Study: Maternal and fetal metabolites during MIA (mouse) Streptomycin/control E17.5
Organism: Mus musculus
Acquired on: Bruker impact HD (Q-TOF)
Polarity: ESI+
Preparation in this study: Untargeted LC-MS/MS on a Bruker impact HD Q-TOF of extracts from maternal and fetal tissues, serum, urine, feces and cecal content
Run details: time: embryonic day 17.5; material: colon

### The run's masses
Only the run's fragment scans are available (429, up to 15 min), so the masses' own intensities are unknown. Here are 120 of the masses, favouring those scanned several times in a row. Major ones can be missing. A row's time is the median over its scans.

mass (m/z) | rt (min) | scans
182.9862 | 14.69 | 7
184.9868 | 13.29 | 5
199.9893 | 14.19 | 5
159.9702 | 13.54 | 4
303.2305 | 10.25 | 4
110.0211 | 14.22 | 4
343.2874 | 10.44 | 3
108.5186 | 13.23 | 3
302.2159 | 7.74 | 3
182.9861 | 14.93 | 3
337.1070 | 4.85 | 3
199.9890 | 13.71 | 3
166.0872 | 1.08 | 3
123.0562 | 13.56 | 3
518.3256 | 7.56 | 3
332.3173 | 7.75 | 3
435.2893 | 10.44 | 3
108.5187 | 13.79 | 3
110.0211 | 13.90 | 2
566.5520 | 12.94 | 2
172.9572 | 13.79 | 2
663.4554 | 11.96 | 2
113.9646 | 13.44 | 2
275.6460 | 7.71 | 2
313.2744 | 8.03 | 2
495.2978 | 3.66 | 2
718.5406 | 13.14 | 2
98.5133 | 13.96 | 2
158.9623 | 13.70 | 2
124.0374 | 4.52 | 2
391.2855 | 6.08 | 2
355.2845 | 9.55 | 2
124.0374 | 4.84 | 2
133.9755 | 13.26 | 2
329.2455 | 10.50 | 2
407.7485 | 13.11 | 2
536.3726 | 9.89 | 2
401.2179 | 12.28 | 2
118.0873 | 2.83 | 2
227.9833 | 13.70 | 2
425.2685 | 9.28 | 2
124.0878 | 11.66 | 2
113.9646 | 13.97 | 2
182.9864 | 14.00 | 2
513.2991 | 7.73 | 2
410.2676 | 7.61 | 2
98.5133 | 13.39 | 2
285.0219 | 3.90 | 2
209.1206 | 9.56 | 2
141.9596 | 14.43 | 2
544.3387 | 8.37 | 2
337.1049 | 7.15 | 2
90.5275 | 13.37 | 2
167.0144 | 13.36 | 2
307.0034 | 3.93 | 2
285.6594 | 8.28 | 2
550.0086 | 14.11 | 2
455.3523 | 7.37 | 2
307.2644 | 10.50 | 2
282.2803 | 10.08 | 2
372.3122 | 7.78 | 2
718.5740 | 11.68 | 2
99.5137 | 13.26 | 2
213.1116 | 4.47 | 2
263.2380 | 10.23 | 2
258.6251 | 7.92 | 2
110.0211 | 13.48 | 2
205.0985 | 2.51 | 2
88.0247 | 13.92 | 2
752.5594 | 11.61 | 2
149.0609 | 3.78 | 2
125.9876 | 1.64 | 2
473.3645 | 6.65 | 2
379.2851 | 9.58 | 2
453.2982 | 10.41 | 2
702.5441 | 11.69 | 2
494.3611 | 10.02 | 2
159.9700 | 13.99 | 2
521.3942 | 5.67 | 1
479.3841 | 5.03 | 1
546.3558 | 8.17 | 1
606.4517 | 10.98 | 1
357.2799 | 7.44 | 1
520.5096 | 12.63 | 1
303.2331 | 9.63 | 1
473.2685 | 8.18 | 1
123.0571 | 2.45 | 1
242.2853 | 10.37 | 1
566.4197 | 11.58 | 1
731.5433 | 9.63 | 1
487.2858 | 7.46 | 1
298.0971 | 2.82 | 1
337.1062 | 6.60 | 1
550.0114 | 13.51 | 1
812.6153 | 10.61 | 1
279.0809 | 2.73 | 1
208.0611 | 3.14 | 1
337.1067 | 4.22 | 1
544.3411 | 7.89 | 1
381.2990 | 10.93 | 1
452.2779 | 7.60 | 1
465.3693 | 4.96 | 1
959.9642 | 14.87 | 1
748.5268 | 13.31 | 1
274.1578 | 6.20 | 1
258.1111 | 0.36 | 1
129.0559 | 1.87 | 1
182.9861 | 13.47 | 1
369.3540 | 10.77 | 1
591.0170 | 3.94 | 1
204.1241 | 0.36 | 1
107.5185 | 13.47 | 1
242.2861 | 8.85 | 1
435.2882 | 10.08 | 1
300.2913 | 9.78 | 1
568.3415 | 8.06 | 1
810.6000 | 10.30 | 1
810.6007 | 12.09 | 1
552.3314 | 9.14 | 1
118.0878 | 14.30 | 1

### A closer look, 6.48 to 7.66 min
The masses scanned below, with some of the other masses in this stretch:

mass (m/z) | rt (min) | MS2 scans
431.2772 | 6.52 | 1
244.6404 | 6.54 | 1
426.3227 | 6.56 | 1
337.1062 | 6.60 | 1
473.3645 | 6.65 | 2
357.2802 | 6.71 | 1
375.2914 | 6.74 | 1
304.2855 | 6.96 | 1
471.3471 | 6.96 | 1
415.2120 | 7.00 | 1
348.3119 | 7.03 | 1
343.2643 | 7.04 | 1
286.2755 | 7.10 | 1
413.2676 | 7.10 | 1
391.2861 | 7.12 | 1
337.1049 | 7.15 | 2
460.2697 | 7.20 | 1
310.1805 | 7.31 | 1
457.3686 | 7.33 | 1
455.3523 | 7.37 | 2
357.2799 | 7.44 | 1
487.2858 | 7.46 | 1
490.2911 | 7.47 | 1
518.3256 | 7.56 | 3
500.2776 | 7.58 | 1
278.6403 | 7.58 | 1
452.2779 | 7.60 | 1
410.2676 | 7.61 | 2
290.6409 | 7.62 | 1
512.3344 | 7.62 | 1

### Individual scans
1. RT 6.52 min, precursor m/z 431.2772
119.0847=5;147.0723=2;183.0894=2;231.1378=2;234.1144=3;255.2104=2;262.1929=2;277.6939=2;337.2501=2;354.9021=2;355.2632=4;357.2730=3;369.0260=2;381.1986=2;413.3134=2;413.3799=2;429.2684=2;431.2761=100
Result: Tentative composition C24H40NaO5+.

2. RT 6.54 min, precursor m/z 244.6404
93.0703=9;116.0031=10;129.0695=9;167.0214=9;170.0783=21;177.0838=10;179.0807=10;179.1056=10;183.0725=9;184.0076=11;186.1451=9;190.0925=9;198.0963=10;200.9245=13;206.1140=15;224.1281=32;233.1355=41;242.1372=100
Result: Unassigned.

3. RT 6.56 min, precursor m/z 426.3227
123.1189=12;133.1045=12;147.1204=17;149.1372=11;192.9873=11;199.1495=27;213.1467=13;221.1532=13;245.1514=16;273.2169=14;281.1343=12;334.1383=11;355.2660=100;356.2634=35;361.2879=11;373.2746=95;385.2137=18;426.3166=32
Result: Likely formula C24H40O5 ([M+NH4]+, ion C24H44NO5+). Confidence 0.85. Likely class: Steroids and steroid derivatives.
Peak assignments: m/z 199.1495 C15H19+ | m/z 221.1532 C14H21O2+ | m/z 355.2660 C24H35O2+ | m/z 373.2746 C24H37O3+ loss of 2 H2O + NH3
Structure candidates for C24H40O5 [M+NH4]+, most likely first: Muricholic acid, CC(CCC(=O)O)C1CCC2C3C(O)C(O)C4CC(O)CCC4(C)C3CCC12C: 0.28 | cholic acid, CC(CCC(=O)O)C1CCC2C3C(O)CC4CC(O)CCC4(C)C3CC(O)C12C: 0.07 | 1,3,12-Trihydroxycholan-24-oic acid, CC(CCC(=O)O)C1CCC2C3CCC4CC(O)CC(O)C4(C)C3CC(O)C12C: 0.04 | CC(C(=O)O)C(C)C1CCC2C3C(O)CC4CC(O)CCC4(C)C3CC(O)C12C: 0.03 | 1beta,3alpha,7alpha-Trihydroxy-5beta-cholan-24-oic Acid, CC(CCC(=O)O)C1CCC2C3C(O)CC4CC(O)CC(O)C4(C)C3CCC12C: 0.03 | not listed: 0.55

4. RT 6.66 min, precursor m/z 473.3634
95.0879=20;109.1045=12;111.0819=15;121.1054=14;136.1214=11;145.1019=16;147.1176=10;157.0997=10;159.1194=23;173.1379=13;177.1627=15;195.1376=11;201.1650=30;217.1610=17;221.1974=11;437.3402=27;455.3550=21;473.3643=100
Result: The ion is C30H49O4+.

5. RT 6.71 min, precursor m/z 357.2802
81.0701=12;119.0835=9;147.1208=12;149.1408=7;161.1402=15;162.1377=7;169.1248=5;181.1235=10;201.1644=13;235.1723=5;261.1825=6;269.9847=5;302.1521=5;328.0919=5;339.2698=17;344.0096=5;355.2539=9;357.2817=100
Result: Tentative composition C24H37O2+.

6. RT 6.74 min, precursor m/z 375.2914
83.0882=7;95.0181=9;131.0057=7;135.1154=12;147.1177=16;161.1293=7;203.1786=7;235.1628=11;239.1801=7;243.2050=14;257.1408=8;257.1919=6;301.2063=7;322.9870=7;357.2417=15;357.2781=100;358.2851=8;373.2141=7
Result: The ion is C24H39O3+. Confidence 0.96.
Peak assignments: m/z 147.1177 C11H15+ | m/z 203.1786 C15H23+ loss of C9H16O3 | m/z 257.1919 C18H25O+ loss of C6H14O2 | m/z 357.2781 C24H37O2+ loss of H2O

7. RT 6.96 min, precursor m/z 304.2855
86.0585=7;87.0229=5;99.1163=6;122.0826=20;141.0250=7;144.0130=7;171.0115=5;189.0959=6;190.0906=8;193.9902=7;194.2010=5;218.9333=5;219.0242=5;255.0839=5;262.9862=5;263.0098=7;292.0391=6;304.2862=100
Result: Tentative composition C17H38NO3+.

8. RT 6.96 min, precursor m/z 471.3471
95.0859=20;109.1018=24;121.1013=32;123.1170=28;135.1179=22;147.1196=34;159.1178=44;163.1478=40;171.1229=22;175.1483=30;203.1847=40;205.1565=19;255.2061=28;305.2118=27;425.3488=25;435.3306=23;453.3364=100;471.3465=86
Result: The ion is C30H47O4+. Confidence 0.99.
Peak assignments: m/z 95.0859 C7H11+ | m/z 109.1018 C8H13+ | m/z 121.1013 C9H13+ | m/z 123.1170 C9H15+ | m/z 135.1179 C10H15+ | m/z 159.1178 C12H15+ | m/z 163.1478 C12H19+ | m/z 175.1483 C13H19+ | m/z 305.2118 C19H29O3+ loss of C11H18O | m/z 435.3306 C30H43O2+ loss of 2 H2O | m/z 453.3364 C30H45O3+ loss of H2O | m/z 471.3465 C30H47O4+ precursor

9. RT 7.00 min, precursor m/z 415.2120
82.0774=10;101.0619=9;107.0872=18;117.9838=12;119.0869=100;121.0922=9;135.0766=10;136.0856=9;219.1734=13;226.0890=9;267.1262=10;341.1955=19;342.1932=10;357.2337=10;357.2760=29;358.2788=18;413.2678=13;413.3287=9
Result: Tentative composition C24H31O6+.

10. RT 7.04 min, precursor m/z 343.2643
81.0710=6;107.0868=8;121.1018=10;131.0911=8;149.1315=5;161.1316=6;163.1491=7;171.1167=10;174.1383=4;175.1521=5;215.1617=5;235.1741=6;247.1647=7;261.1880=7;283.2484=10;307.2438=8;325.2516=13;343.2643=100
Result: Tentative composition C23H35O2+.

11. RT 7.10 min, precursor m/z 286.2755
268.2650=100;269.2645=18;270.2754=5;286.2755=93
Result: Tentative composition C17H36NO2+. A better scan would help confirm this. Confidence 0.75.
Peak assignments: m/z 268.2650 C17H34NO+ loss of H2O | m/z 286.2755 C17H36NO2+ precursor

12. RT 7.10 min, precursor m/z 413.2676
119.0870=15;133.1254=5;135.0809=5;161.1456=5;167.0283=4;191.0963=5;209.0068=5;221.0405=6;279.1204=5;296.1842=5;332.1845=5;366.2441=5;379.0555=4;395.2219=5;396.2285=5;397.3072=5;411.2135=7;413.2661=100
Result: The ion is C24H38NaO4+. Another ion of the same compound would help confirm this.

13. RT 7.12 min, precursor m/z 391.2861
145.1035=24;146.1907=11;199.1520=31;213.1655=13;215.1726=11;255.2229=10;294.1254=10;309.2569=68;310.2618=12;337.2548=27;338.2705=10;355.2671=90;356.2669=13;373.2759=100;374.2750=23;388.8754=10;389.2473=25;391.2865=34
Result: Likely formula C24H38O4 ([M+H]+, ion C24H39O4+). Confidence 0.71.
Peak assignments: m/z 213.1655 C16H21+ loss of C8H18O4 | m/z 309.2569 C23H33+ | m/z 337.2548 C24H33O+ loss of 3 H2O | m/z 355.2671 C24H35O2+ loss of 2 H2O | m/z 373.2759 C24H37O3+ loss of H2O | m/z 391.2865 C24H39O4+ precursor
Structure candidates for C24H38O4 [M+H]+, most likely first: 12-Ketolithocholic acid, CC(CCC(=O)O)C1CCC2C3CCC4CC(O)CCC4(C)C3CC(=O)C12C: 0.11 | 3beta-Hydroxy-11-oxo-5beta-cholan-24-oic Acid, CC(CCC(=O)O)C1CCC2C3CCC4CC(O)CCC4(C)C3C(=O)CC12C: 0.05 | 3a,7k-chenodeoxy-cholic-acid, CC(CCC(=O)O)C1CCC2C3C(=O)CC4CC(O)CCC4(C)C3CCC12C: 0.03 | not listed: 0.81

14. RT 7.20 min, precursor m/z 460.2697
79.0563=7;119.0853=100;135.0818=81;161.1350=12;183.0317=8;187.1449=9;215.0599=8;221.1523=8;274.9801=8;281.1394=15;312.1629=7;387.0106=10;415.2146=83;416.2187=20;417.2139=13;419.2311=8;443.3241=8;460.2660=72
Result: Precursor loses C2H7N to 415.2146.

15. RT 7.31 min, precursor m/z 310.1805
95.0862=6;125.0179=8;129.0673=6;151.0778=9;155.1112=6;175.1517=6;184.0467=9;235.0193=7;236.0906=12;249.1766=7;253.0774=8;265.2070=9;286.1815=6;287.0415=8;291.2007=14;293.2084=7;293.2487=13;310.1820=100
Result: Tentative composition C18H25NNaO2+. Another ion of the same compound would help confirm this.

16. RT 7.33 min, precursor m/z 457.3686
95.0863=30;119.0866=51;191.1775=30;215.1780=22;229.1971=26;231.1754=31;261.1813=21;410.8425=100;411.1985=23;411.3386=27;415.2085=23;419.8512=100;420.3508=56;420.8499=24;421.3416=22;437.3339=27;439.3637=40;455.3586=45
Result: The ion is C30H49O3+. Much of the strong signal is not assigned to this ion.

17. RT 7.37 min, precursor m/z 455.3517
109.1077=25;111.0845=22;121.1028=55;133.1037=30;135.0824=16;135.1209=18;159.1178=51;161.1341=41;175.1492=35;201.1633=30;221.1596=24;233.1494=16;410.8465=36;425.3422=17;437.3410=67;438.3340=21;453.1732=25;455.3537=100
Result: The ion is C30H47O3+.

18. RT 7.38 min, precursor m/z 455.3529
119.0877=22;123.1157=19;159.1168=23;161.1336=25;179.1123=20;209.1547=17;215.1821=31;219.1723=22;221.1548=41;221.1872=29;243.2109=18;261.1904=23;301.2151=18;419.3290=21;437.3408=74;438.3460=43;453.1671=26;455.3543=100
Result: The ion is C30H47O3+.

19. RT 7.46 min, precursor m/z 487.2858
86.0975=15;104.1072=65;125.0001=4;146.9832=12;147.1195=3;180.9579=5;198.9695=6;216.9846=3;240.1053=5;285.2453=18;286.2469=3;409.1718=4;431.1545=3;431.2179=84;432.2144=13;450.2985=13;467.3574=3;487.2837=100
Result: Unknown.

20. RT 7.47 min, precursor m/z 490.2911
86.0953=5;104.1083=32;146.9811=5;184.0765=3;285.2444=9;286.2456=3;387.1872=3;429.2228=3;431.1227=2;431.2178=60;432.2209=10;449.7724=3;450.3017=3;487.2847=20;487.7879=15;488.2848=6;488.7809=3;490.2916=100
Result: Tentatively the lipid LPC 14:0 (C22H46NO7P, [M+Na]+). Confidence 0.65.
Peak assignments: m/z 104.1083 C5H14NO+ | m/z 146.9811 C2H5NaO4P+ | m/z 184.0765 C12H10NO+ | m/z 285.2444 C17H33O3+ | m/z 431.2178 C19H37NaO7P+ loss of C3H9N | m/z 450.3017 C22H45NO6P+ loss of HNaO | m/z 490.2916 C22H46NNaO7P+ precursor

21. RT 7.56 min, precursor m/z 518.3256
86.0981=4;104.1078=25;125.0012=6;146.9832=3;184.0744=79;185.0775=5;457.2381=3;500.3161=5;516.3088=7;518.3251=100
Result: Likely formula C26H48NO7P ([M+H]+, ion C26H49NO7P+). Confidence 0.88.
Peak assignments: m/z 86.0981 C5H12N+ | m/z 104.1078 C5H14NO+ | m/z 125.0012 C2H6O4P+ | m/z 184.0744 C5H15NO4P+ | m/z 500.3161 C26H47NO6P+ loss of H2O | m/z 518.3251 C26H49NO7P+ precursor

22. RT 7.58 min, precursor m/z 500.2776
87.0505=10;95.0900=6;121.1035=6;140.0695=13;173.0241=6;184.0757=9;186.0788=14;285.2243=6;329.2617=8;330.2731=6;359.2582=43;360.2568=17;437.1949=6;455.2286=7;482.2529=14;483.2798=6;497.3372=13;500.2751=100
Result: Tentative composition C25H43NO7P+.

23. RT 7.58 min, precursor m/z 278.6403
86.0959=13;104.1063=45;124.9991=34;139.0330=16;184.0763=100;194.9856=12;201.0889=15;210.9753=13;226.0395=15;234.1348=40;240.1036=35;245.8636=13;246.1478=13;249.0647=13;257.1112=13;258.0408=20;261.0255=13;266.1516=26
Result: Not annotated.

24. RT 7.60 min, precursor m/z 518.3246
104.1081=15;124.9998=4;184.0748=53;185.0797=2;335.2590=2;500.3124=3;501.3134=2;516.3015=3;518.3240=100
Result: Lipid: LPC 18:3 (C26H48NO7P, [M+H]+).
Peak assignments: m/z 104.1081 C5H14NO+ | m/z 124.9998 C2H6O4P+ | m/z 184.0748 C5H15NO4P+ | m/z 500.3124 C26H47NO6P+ loss of H2O | m/z 518.3240 C26H49NO7P+ precursor

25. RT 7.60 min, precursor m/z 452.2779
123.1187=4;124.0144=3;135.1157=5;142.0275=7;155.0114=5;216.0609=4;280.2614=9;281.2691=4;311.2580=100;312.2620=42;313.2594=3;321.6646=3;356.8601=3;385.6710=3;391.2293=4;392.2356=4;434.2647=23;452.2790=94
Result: Lipid: LPE 16:1 (C21H42NO7P, [M+H]+).
Peak assignments: m/z 142.0275 C2H9NO4P+ | m/z 155.0114 C3H8O5P+ | m/z 311.2580 C19H35O3+ loss of C2H8NO4P | m/z 391.2293 C19H36O6P+ loss of C2H7NO | m/z 452.2790 C21H43NO7P+ precursor

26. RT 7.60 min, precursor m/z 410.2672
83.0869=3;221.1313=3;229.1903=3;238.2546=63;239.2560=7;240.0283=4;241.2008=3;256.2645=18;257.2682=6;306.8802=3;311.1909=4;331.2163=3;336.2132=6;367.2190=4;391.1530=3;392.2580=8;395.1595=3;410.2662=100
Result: Tentative composition C19H41NO6P+. Confidence 0.77.
Peak assignments: m/z 83.0869 C6H11+ | m/z 221.1313 C10H22O3P+ loss of C9H19NO3 | m/z 238.2546 C16H32N+ loss of C3H9O6P | m/z 256.2645 C16H34NO+ loss of C3H7O5P | m/z 392.2580 C19H39NO5P+ loss of H2O | m/z 410.2662 C19H41NO6P+ precursor

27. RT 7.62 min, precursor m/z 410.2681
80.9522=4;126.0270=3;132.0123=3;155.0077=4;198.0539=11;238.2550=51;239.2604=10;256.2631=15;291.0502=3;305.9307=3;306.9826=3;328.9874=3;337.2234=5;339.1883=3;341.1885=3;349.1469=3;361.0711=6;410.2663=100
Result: Likely the lipid LPE O-14:1 (C19H40NO6P, [M+H]+). Confidence 0.76.
Peak assignments: m/z 198.0539 C5H13NO5P+ | m/z 238.2550 C16H32N+ loss of C3H9O6P | m/z 256.2631 C16H34NO+ loss of C3H7O5P | m/z 410.2663 C19H41NO6P+ precursor

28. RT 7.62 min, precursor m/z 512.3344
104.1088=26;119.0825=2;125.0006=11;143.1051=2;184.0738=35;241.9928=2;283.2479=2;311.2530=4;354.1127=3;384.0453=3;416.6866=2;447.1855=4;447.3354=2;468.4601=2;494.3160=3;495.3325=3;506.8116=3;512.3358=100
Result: Likely formula C24H50NO8P ([M+H]+, ion C24H51NO8P+). Confidence 0.75.
Peak assignments: m/z 104.1088 C5H14NO+ | m/z 125.0006 C2H6O4P+ | m/z 184.0738 C5H15NO4P+ | m/z 512.3358 C24H51NO8P+ precursor

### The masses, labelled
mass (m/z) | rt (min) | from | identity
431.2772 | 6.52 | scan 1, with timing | probably [M+Na]+ of the molecule that gives 426.3227 (C24H40O5)
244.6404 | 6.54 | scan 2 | unknown
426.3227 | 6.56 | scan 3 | probably C24H40O5 [M+NH4]+
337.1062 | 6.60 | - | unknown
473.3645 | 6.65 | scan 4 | probably C30H49O4+
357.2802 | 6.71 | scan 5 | tentatively C24H37O2+
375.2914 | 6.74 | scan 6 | C24H39O3+
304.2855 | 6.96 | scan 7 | tentatively C17H38NO3+
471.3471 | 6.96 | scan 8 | C30H47O4+
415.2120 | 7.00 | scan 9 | tentatively C24H31O6+
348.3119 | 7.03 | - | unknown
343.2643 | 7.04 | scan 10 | tentatively C23H35O2+
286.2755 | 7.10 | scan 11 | tentatively C17H36NO2+
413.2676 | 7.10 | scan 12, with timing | probably [M+Na]+ of the molecule that gives 391.2861 (C24H38O4)
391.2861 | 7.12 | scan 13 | probably C24H38O4 [M+H]+
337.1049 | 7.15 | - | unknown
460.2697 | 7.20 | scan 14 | unknown
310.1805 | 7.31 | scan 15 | tentatively C18H25NNaO2+
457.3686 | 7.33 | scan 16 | probably C30H49O3+ (the spectrum may be mixed)
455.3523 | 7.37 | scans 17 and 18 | probably C30H47O3+
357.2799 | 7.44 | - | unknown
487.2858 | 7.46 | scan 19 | unknown
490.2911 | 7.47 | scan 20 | tentatively LPC 14:0, C22H46NO7P [M+Na]+
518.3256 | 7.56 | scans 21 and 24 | LPC 18:3, C26H48NO7P [M+H]+
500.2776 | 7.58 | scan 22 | tentatively C25H43NO7P+
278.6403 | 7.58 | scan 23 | unknown
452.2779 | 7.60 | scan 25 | LPE 16:1, C21H42NO7P [M+H]+
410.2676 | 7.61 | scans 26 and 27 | likely LPE O-14:1, C19H40NO6P [M+H]+
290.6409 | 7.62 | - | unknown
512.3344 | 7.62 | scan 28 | probably C24H50NO8P [M+H]+

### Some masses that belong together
- At 6.56 min, 2 masses probably come from one molecule, C24H40O5: 426.3227 [M+NH4]+ and 431.2772 [M+Na]+.
- At 7.12 min, 2 masses probably come from one molecule, C24H38O4: 391.2861 [M+H]+ and 413.2676 [M+Na]+.